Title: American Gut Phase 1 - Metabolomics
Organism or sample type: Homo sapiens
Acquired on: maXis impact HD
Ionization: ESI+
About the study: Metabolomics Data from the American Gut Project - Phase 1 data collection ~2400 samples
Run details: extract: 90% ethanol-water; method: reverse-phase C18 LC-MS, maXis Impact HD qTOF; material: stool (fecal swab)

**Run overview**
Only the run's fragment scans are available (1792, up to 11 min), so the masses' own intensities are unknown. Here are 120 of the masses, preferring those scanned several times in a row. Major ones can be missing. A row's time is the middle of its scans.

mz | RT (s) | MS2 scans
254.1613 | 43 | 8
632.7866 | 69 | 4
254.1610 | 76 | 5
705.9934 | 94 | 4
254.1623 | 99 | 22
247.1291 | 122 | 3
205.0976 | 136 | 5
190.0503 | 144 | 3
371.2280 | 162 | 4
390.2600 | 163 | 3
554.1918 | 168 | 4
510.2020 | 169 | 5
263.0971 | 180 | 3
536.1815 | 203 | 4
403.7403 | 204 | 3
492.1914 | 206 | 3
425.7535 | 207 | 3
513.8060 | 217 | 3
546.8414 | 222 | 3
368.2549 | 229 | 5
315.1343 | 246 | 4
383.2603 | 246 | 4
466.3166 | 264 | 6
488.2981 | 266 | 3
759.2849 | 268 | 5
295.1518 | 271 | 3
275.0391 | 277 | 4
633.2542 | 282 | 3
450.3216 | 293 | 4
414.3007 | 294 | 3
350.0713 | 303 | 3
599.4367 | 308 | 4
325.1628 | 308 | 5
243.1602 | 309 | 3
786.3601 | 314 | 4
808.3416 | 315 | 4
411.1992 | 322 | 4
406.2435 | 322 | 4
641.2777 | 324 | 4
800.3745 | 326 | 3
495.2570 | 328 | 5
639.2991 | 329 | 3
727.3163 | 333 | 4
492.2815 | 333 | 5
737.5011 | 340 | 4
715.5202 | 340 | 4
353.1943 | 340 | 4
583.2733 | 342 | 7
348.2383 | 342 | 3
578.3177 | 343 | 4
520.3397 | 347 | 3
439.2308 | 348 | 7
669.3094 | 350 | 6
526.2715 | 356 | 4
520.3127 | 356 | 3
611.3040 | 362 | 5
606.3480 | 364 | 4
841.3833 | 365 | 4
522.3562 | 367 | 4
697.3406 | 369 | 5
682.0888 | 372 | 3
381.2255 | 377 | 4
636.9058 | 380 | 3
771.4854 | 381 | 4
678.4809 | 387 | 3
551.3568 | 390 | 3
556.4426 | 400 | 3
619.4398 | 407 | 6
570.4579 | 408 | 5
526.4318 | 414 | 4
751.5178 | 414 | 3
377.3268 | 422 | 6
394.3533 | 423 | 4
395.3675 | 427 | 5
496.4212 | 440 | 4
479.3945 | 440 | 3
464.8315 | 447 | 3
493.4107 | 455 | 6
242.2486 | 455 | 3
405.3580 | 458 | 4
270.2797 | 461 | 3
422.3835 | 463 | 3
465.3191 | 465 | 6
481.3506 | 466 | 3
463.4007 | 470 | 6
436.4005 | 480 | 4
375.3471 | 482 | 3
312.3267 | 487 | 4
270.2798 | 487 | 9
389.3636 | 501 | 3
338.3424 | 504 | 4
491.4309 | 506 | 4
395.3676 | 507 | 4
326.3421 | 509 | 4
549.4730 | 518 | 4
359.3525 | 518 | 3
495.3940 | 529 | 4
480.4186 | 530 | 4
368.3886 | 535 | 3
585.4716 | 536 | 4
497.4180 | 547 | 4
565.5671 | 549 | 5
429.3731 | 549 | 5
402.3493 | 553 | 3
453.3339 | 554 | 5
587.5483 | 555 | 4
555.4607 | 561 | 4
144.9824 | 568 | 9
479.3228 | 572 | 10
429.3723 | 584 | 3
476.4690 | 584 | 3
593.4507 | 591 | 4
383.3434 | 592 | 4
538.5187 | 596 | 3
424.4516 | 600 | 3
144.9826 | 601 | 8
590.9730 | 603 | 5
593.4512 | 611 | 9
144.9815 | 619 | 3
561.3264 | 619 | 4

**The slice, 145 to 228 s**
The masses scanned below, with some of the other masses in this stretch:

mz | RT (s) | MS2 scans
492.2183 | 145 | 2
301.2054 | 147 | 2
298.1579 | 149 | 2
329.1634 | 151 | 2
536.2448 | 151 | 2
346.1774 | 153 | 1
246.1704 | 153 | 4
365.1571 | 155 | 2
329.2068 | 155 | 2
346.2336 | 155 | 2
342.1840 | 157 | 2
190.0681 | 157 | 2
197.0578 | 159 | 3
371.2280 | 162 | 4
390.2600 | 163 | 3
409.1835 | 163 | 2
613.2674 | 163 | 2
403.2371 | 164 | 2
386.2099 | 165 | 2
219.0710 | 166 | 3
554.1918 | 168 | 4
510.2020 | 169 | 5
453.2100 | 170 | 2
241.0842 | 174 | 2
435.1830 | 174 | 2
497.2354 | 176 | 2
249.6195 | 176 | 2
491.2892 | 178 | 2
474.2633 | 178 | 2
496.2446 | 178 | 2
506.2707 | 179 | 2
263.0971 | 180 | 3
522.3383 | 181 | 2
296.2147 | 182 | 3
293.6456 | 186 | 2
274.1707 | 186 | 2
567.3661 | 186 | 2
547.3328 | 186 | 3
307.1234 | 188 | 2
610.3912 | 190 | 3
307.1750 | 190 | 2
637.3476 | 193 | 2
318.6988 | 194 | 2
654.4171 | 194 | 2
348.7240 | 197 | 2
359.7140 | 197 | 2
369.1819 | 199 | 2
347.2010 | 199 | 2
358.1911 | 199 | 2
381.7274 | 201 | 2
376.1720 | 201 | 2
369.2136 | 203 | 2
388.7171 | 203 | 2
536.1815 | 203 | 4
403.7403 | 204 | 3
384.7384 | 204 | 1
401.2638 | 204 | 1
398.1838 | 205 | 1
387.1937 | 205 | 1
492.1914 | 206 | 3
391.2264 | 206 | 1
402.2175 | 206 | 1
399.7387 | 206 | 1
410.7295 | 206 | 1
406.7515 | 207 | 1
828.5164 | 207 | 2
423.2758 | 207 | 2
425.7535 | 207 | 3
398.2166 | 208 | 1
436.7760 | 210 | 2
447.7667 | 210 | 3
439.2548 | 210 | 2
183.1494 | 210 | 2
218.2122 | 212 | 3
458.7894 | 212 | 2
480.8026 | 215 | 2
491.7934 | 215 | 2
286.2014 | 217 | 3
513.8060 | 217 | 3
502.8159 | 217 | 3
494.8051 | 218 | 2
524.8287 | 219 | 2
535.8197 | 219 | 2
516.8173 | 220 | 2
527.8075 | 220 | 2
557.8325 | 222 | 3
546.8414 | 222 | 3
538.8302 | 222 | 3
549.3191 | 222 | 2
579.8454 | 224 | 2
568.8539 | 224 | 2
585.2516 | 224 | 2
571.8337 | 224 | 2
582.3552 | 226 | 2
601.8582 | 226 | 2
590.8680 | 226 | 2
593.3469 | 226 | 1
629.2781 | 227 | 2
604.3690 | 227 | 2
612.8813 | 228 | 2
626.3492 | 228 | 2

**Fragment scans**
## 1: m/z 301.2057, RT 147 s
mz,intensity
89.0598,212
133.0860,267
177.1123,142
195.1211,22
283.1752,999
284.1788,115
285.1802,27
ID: By mass alone: 89.0598 C4H9O2+. Commonly read as 89.0598 (polyethylene glycol unit), though other structures fit. Formula: undetermined. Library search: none.

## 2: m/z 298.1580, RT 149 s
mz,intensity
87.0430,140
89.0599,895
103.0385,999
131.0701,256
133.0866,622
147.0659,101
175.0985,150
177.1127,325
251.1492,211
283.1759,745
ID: By mass alone: 89.0599 C4H9O2+, 87.0430 C4H7O2+. Commonly read as 89.0599 (polyethylene glycol unit), though other structures fit. Formula: undetermined. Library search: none.

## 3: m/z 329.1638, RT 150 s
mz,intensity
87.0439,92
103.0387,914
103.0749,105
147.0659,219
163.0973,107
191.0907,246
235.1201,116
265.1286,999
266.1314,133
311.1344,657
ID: By mass alone: 103.0387 C4H7O3+, 87.0439 C4H7O2+. Formula: undetermined. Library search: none.

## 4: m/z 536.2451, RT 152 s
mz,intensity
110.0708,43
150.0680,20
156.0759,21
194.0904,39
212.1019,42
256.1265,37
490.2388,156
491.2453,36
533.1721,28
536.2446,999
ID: Mass differences fit CH2O2 to 490.2388. By mass alone: 156.0759 C6H10N3O2+, 110.0708 C5H8N3+. Commonly read as 110.0708 (histidine immonium), though other structures fit. Formula: undetermined. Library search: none.

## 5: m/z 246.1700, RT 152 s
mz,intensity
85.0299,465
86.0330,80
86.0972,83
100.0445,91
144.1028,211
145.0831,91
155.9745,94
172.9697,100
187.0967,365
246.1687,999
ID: Ion formula C12H24NO4+; adduct and structure open.

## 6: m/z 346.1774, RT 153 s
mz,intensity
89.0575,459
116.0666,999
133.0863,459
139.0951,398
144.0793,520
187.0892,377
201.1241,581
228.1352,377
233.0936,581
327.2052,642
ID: Ion formula C18H24N3O4+; adduct and structure open. A better scan would help confirm this.

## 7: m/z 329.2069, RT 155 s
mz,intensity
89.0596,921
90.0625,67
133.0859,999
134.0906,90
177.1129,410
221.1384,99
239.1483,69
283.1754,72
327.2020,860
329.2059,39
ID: By mass alone: 89.0596 C4H9O2+. Commonly read as 89.0596 (polyethylene glycol unit), though other structures fit. Formula: undetermined. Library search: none.

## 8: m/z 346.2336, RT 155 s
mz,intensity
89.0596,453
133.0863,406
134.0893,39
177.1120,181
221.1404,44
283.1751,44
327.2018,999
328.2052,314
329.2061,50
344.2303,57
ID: By mass alone: 89.0596 C4H9O2+. Commonly read as 89.0596 (polyethylene glycol unit), though other structures fit. Formula: undetermined. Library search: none.

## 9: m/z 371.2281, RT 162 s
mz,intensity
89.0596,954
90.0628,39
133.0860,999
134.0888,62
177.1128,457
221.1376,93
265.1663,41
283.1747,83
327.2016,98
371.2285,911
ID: Ion formula C16H35O9+; adduct and structure open. Class: Organooxygen compounds.
Fragment ions:
  m/z 371.2285 C16H35O9+ (precursor)
  m/z 327.2016 C14H31O8+ loss of C2H4O
  m/z 283.1747 C12H27O7+ loss of C4H8O2
  m/z 221.1376 C10H21O5+
  m/z 177.1128 C8H17O4+
  m/z 89.0596 C4H9O2+

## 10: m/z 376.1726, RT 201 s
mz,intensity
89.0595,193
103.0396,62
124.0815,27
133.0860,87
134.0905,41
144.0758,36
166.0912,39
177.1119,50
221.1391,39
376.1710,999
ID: Ion formula probably C18H27NNaO6+. Another ion of the same compound would help confirm this.
Fragment ions:
  m/z 376.1710 C18H27NNaO6+ (precursor)
  m/z 221.1391 C10H21O5+
  m/z 177.1119 C8H17O4+
  m/z 103.0396 C4H7O3+
  m/z 89.0595 C4H9O2+

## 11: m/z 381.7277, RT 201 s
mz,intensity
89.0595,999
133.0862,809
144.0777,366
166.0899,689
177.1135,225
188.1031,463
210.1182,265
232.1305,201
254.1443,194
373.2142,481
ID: By mass alone: 89.0595 C4H9O2+. Commonly read as 89.0595 (polyethylene glycol unit), though other structures fit. Formula: undetermined. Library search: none.

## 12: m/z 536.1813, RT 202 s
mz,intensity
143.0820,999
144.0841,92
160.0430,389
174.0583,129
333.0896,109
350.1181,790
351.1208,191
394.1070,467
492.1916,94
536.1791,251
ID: [M+H]+ of C23H29N5O8S; probably CCN1CCN(C(=O)NC(C(=O)NC(C(=O)O)C2NC(C(=O)O)C(C)(C)S2)c2ccccc2)C(=O)C1=O or a near isomer. Class: Carboxylic acids and derivatives.
Fragment ions:
  m/z 536.1791 C23H30N5O8S+ (precursor)
  m/z 492.1916 C22H30N5O6S+ loss of CO2
  m/z 394.1070 C17H20N3O6S+
  m/z 333.0896 C16H17N2O4S+
  m/z 174.0583 C7H12NO2S+
  m/z 160.0430 C6H10NO2S+
  m/z 143.0820 C6H11N2O2+

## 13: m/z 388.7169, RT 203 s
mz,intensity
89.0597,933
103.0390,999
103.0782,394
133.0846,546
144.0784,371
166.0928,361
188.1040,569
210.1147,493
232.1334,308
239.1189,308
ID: By mass alone: 103.0390 C4H7O3+, 89.0597 C4H9O2+. Commonly read as 89.0597 (polyethylene glycol unit), though other structures fit. Formula: undetermined. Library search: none.

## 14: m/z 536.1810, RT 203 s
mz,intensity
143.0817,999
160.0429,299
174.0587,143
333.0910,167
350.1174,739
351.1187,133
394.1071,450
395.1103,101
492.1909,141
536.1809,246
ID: [M+H]+ of C23H29N5O8S; probably CCN1CCN(C(=O)NC(C(=O)NC(C(=O)O)C2NC(C(=O)O)C(C)(C)S2)c2ccccc2)C(=O)C1=O or a near isomer. Class: Carboxylic acids and derivatives.
Fragment ions:
  m/z 536.1809 C23H30N5O8S+ (precursor)
  m/z 492.1909 C22H30N5O6S+ loss of CO2
  m/z 394.1071 C17H20N3O6S+
  m/z 350.1174 C16H20N3O4S+
  m/z 174.0587 C7H12NO2S+
  m/z 160.0429 C6H10NO2S+
  m/z 143.0817 C6H11N2O2+

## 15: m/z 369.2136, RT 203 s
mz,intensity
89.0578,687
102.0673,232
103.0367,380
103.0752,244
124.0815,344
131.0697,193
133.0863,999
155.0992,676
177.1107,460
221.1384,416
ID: Likely magnesium adduct ion: MgC15H36NO5Cl+.

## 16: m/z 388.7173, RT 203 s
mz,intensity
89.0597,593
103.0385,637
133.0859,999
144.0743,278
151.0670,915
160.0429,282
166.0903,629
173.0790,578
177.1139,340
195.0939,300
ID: By mass alone: 103.0385 C4H7O3+, 89.0597 C4H9O2+. Commonly read as 89.0597 (polyethylene glycol unit), though other structures fit. Formula: undetermined. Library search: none.

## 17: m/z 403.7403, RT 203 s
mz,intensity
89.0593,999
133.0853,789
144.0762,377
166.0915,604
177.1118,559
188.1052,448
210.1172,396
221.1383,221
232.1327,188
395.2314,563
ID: By mass alone: 144.0762 C5H10N3O2+, 89.0593 C4H9O2+. Commonly read as 89.0593 (polyethylene glycol unit), though other structures fit. Formula: undetermined. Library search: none.

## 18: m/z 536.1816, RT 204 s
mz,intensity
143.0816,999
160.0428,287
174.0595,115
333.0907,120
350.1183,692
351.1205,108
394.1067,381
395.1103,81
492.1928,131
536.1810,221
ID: [M+H]+ of C23H29N5O8S; probably CCN1CCN(C(=O)NC(C(=O)NC(C(=O)O)C2NC(C(=O)O)C(C)(C)S2)c2ccccc2)C(=O)C1=O or a near isomer. Class: Carboxylic acids and derivatives.
Fragment ions:
  m/z 536.1810 C23H30N5O8S+ (precursor)
  m/z 492.1928 C22H30N5O6S+ loss of CO2
  m/z 394.1067 C17H20N3O6S+
  m/z 333.0907 C16H17N2O4S+
  m/z 160.0428 C6H10NO2S+
  m/z 143.0816 C6H11N2O2+

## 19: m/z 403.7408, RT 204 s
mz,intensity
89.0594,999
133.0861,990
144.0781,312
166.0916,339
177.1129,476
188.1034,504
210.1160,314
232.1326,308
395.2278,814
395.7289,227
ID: By mass alone: 89.0594 C4H9O2+. Commonly read as 89.0594 (polyethylene glycol unit), though other structures fit. Formula: undetermined. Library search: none.

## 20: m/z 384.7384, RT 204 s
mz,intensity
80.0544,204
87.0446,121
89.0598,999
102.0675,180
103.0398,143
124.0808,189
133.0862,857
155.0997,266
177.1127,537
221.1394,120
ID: By mass alone: 89.0598 C4H9O2+, 87.0446 C4H7O2+. Commonly read as 89.0598 (polyethylene glycol unit), though other structures fit. Formula: undetermined. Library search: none.

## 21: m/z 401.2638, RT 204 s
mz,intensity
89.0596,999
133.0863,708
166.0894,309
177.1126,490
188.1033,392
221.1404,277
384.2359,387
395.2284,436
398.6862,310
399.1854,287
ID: Ion formula probably C20H37N2O6+. A better scan would help confirm this.
Fragment ions:
  m/z 384.2359 C20H34NO6+ loss of NH3
  m/z 221.1404 C13H19NO2+•
  m/z 177.1126 C8H17O4+
  m/z 89.0596 C4H9O2+

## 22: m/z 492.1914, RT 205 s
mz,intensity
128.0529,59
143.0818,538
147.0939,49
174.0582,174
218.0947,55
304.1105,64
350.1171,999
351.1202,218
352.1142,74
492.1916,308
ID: [M+H]+ of C22H29N5O6S, probably CCN1CCN(C(=O)NC(C(=O)NCC2NC(C(=O)O)C(C)(C)S2)c2ccccc2)C(=O)C1=O. Class: Carboxylic acids and derivatives.
Possible structures for C22H29N5O6S [M+H]+ (probability):
  CCN1CCN(C(=O)NC(C(=O)NCC2NC(C(=O)O)C(C)(C)S2)c2ccccc2)C(=O)C1=O, p=77%
  other, p=23%
Fragment ions:
  m/z 492.1916 C22H30N5O6S+ (precursor)
  m/z 350.1171 C16H20N3O4S+
  m/z 304.1105 C15H18N3O2S+
  m/z 174.0582 C7H12NO2S+
  m/z 147.0939 C6H15N2S+
  m/z 143.0818 C6H11N2O2+
  m/z 128.0529 C6H10NS+

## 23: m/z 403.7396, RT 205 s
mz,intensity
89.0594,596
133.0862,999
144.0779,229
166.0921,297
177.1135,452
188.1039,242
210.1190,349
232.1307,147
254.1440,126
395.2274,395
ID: By mass alone: 89.0594 C4H9O2+. Commonly read as 89.0594 (polyethylene glycol unit), though other structures fit. Formula: undetermined. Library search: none.

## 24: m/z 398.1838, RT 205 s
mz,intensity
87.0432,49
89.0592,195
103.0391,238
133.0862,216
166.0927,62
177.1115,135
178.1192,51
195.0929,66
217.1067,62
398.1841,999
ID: By mass alone: 103.0391 C4H7O3+, 89.0592 C4H9O2+, 87.0432 C4H7O2+. Commonly read as 89.0592 (polyethylene glycol unit), though other structures fit. Formula: undetermined. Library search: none.

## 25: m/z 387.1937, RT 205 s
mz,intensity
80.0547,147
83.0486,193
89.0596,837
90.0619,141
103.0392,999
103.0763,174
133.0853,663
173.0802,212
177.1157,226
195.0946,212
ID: By mass alone: 103.0392 C4H7O3+, 89.0596 C4H9O2+. Commonly read as 89.0596 (polyethylene glycol unit), though other structures fit. Formula: undetermined. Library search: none.

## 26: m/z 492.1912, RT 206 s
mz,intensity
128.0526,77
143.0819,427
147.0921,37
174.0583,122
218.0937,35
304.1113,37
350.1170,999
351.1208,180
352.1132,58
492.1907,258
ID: [M+H]+ of C22H29N5O6S, probably CCN1CCN(C(=O)NC(C(=O)NCC2NC(C(=O)O)C(C)(C)S2)c2ccccc2)C(=O)C1=O.
Possible structures for C22H29N5O6S [M+H]+ (probability):
  CCN1CCN(C(=O)NC(C(=O)NCC2NC(C(=O)O)C(C)(C)S2)c2ccccc2)C(=O)C1=O, p=77%
  other, p=23%
Fragment ions:
  m/z 492.1907 C22H30N5O6S+ (precursor)
  m/z 350.1170 C16H20N3O4S+
  m/z 174.0583 C7H12NO2S+
  m/z 143.0819 C6H11N2O2+
  m/z 128.0526 C6H10NS+

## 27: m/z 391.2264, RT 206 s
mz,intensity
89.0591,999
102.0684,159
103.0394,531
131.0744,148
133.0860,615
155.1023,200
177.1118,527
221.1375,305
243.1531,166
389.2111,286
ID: Likely magnesium adduct ion: MgC14H36N2O7Na+.

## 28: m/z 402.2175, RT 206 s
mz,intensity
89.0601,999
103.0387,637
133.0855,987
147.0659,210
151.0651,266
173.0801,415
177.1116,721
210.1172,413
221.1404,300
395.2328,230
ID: Likely magnesium adduct ion: MgC12H34N4O9+.

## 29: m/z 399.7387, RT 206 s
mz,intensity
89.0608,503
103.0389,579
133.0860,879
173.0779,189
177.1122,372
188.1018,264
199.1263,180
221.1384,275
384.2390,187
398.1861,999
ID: By mass alone: 103.0389 C4H7O3+. Formula: undetermined. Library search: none.

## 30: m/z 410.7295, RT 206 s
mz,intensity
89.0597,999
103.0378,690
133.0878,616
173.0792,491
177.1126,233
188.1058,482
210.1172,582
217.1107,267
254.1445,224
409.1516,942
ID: By mass alone: 103.0378 C4H7O3+, 89.0597 C4H9O2+. Commonly read as 89.0597 (polyethylene glycol unit), though other structures fit. Formula: undetermined. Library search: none.

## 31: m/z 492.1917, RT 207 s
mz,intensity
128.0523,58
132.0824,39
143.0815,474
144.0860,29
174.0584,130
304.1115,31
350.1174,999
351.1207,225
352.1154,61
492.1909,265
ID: [M+H]+ of C22H29N5O6S, probably CCN1CCN(C(=O)NC(C(=O)NCC2NC(C(=O)O)C(C)(C)S2)c2ccccc2)C(=O)C1=O. Class: Carboxylic acids and derivatives.
Possible structures for C22H29N5O6S [M+H]+ (probability):
  CCN1CCN(C(=O)NC(C(=O)NCC2NC(C(=O)O)C(C)(C)S2)c2ccccc2)C(=O)C1=O, p=77%
  other, p=23%
Fragment ions:
  m/z 492.1909 C22H30N5O6S+ (precursor)
  m/z 352.1154 C20H18NO5+
  m/z 350.1174 C16H20N3O4S+
  m/z 174.0584 C7H12NO2S+
  m/z 143.0815 C6H11N2O2+
  m/z 128.0523 C6H10NS+

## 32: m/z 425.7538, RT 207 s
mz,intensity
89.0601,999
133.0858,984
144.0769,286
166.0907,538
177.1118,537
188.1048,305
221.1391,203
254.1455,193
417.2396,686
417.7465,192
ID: By mass alone: 89.0601 C4H9O2+. Commonly read as 89.0601 (polyethylene glycol unit), though other structures fit. Formula: undetermined. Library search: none.

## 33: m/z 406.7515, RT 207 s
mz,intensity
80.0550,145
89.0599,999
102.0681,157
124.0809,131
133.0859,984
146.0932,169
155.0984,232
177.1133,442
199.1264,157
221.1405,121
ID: By mass alone: 89.0599 C4H9O2+. Commonly read as 89.0599 (polyethylene glycol unit), though other structures fit. Formula: undetermined. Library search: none.

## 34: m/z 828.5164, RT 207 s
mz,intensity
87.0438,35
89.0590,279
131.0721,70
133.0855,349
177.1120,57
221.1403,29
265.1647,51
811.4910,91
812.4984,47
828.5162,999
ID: Tentatively OCCOCCOCCOCCOCCOCCOCCOCCOCCOCCOCCOCCOCCOCCOCCOCCOCCOCCO (C36H74O19, [M+NH4]+).
Possible structures for C36H74O19 [M+NH4]+ (probability):
  OCCOCCOCCOCCOCCOCCOCCOCCOCCOCCOCCOCCOCCOCCOCCOCCOCCOCCO, p=61%
  other, p=39%
Fragment ions:
  m/z 828.5162 C36H78NO19+ (precursor)
  m/z 811.4910 C36H75O19+ loss of NH3
  m/z 265.1647 C12H25O6+
  m/z 177.1120 C8H17O4+
  m/z 89.0590 C4H9O2+
  m/z 87.0438 C4H7O2+

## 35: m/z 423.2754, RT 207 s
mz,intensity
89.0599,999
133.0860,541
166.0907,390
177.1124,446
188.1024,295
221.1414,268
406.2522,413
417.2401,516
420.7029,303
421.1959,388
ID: Ion formula probably C24H39O6+. A better scan would help confirm this.

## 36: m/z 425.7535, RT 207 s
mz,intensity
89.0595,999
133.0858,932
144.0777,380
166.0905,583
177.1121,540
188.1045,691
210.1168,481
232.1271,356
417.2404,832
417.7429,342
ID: By mass alone: 89.0595 C4H9O2+. Commonly read as 89.0595 (polyethylene glycol unit), though other structures fit. Formula: undetermined. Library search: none.

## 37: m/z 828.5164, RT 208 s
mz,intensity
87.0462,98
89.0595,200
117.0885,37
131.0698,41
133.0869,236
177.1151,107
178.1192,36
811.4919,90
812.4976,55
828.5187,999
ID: Ion formula probably C36H78NO19+.

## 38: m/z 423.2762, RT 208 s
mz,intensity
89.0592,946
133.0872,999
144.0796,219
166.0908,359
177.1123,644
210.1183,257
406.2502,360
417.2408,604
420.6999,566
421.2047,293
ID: Ion formula probably C24H39O6+. A better scan would help confirm this.

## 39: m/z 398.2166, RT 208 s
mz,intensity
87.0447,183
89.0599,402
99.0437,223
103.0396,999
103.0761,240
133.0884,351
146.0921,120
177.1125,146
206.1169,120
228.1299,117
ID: Ion formula probably C20H32NO7+.
Fragment ions:
  m/z 206.1169 C12H16NO2+
  m/z 177.1125 C8H17O4+
  m/z 103.0761 C5H11O2+
  m/z 103.0396 C4H7O3+
  m/z 99.0437 C5H7O2+
  m/z 89.0599 C4H9O2+
  m/z 87.0447 C4H7O2+

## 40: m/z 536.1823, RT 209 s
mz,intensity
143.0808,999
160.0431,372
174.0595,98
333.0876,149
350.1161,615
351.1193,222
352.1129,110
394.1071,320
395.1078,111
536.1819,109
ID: [M+H]+ of C23H29N5O8S; a weak lead is CCN1CCN(C(=O)NC(C(=O)NC(C(=O)O)C2NC(C(=O)O)C(C)(C)S2)c2ccccc2)C(=O)C1=O or something close to it. Class: Carboxylic acids and derivatives.
Fragment ions:
  m/z 536.1819 C23H30N5O8S+ (precursor)
  m/z 394.1071 C17H20N3O6S+
  m/z 350.1161 C16H20N3O4S+
  m/z 160.0431 C6H10NO2S+
  m/z 143.0808 C6H11N2O2+

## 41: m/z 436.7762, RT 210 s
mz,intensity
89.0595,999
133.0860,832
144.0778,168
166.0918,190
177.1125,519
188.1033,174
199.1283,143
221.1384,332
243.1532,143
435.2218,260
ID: By mass alone: 89.0595 C4H9O2+. Commonly read as 89.0595 (polyethylene glycol unit), though other structures fit. Formula: undetermined. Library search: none.

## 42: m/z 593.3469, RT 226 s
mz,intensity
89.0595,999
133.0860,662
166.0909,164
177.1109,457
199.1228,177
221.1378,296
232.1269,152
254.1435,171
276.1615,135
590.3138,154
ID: By mass alone: 89.0595 C4H9O2+. Commonly read as 89.0595 (polyethylene glycol unit), though other structures fit. Formula: undetermined. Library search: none.

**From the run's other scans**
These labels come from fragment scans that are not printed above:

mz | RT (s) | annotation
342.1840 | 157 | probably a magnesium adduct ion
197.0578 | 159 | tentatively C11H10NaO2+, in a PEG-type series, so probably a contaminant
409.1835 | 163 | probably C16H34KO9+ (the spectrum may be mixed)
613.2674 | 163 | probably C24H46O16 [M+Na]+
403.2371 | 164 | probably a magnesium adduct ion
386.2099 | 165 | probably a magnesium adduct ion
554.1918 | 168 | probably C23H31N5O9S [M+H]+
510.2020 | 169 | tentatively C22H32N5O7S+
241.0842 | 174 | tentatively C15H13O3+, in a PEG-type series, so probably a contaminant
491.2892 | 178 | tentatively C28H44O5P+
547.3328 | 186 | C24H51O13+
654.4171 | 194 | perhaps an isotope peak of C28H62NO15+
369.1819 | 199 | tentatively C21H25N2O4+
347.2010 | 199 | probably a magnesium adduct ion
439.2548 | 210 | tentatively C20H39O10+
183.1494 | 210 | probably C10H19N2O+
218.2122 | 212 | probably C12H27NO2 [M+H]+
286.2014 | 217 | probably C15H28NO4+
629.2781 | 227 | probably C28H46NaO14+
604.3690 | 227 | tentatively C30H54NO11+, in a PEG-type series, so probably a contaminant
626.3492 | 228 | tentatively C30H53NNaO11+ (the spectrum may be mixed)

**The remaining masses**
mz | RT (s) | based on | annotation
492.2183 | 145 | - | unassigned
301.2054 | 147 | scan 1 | unassigned
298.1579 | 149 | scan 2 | unassigned
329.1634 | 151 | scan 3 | unassigned
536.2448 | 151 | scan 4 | unassigned
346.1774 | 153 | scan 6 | probably C18H24N3O4+
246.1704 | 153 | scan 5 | probably C12H24NO4+
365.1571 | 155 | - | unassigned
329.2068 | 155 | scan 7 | unassigned
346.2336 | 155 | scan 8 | unassigned
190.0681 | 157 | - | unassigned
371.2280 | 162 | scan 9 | C16H35O9+
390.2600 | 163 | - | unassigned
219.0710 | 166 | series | likely a PEG-type polymer or detergent, one of a series 44.026 Da apart in neutral mass
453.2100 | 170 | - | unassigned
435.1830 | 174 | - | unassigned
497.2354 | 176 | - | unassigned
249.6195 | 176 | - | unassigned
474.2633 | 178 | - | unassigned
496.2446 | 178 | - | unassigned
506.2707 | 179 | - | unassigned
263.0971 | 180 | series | likely a PEG-type polymer or detergent, one of a series 44.026 Da apart in neutral mass
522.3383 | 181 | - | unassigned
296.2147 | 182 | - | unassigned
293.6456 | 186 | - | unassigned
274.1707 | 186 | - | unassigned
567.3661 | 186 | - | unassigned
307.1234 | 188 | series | likely a PEG-type polymer or detergent, one of a series 44.026 Da apart in neutral mass
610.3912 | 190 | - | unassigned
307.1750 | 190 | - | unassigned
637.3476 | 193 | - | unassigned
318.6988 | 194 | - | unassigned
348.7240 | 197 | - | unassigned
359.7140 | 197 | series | likely a PEG-type polymer or detergent, one of a series 44.026 Da apart in neutral mass
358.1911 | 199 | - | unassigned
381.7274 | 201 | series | likely a PEG-type polymer or detergent, one of a series 44.026 Da apart in neutral mass
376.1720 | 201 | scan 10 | tentatively C18H27NNaO6+
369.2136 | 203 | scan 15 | probably a magnesium adduct ion
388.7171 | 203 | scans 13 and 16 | unassigned
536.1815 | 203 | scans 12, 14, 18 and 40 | likely CCN1CCN(C(=O)NC(C(=O)NC(C(=O)O)C2NC(C(=O)O)C(C)(C)S2)c2ccccc2)C(=O)C1=O or an isomer, C23H29N5O8S [M+H]+
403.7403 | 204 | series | likely a PEG-type polymer or detergent, one of a series 44.026 Da apart in neutral mass
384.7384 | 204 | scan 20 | unassigned
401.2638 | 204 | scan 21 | tentatively C20H37N2O6+
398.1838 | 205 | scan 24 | unassigned
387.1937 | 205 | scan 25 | unassigned
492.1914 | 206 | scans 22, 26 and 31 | likely CCN1CCN(C(=O)NC(C(=O)NCC2NC(C(=O)O)C(C)(C)S2)c2ccccc2)C(=O)C1=O, C22H29N5O6S [M+H]+
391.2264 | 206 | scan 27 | probably a magnesium adduct ion
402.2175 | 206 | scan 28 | probably a magnesium adduct ion
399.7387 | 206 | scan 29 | unassigned
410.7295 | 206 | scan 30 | unassigned
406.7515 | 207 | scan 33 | unassigned
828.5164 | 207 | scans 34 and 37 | tentatively OCCOCCOCCOCCOCCOCCOCCOCCOCCOCCOCCOCCOCCOCCOCCOCCOCCOCCO, C36H74O19 [M+NH4]+, usually a lab contaminant
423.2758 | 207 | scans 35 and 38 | tentatively C24H39O6+
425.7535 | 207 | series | likely a PEG-type polymer or detergent, one of a series 44.026 Da apart in neutral mass
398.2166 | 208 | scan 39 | tentatively C20H32NO7+
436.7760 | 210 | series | likely a PEG-type polymer or detergent, one of a series 44.026 Da apart in neutral mass
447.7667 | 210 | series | likely a PEG-type polymer or detergent, one of a series 44.026 Da apart in neutral mass
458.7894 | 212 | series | likely a PEG-type polymer or detergent, one of a series 44.026 Da apart in neutral mass
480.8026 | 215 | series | likely a PEG-type polymer or detergent, one of a series 44.026 Da apart in neutral mass
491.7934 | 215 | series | likely a PEG-type polymer or detergent, one of a series 44.026 Da apart in neutral mass
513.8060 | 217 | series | likely a PEG-type polymer or detergent, one of a series 44.026 Da apart in neutral mass
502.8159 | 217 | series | likely a PEG-type polymer or detergent, one of a series 44.026 Da apart in neutral mass
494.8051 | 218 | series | likely a PEG-type polymer or detergent, one of a series 44.026 Da apart in neutral mass
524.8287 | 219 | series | likely a PEG-type polymer or detergent, one of a series 44.026 Da apart in neutral mass
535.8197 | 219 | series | likely a PEG-type polymer or detergent, one of a series 44.026 Da apart in neutral mass
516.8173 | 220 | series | likely a PEG-type polymer or detergent, one of a series 44.026 Da apart in neutral mass
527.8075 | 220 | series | likely a PEG-type polymer or detergent, one of a series 44.026 Da apart in neutral mass
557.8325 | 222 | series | likely a PEG-type polymer or detergent, one of a series 44.026 Da apart in neutral mass
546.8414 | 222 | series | likely a PEG-type polymer or detergent, one of a series 44.026 Da apart in neutral mass
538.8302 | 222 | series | likely a PEG-type polymer or detergent, one of a series 44.026 Da apart in neutral mass
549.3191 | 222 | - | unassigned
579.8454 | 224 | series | likely a PEG-type polymer or detergent, one of a series 44.026 Da apart in neutral mass
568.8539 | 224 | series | likely a PEG-type polymer or detergent, one of a series 44.026 Da apart in neutral mass
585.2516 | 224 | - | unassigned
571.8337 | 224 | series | likely a PEG-type polymer or detergent, one of a series 44.026 Da apart in neutral mass
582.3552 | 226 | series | likely a PEG-type polymer or detergent, one of a series 44.026 Da apart in neutral mass
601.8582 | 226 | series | likely a PEG-type polymer or detergent, one of a series 44.026 Da apart in neutral mass
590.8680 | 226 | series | likely a PEG-type polymer or detergent, one of a series 44.026 Da apart in neutral mass
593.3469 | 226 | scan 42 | unassigned
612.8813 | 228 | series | likely a PEG-type polymer or detergent, one of a series 44.026 Da apart in neutral mass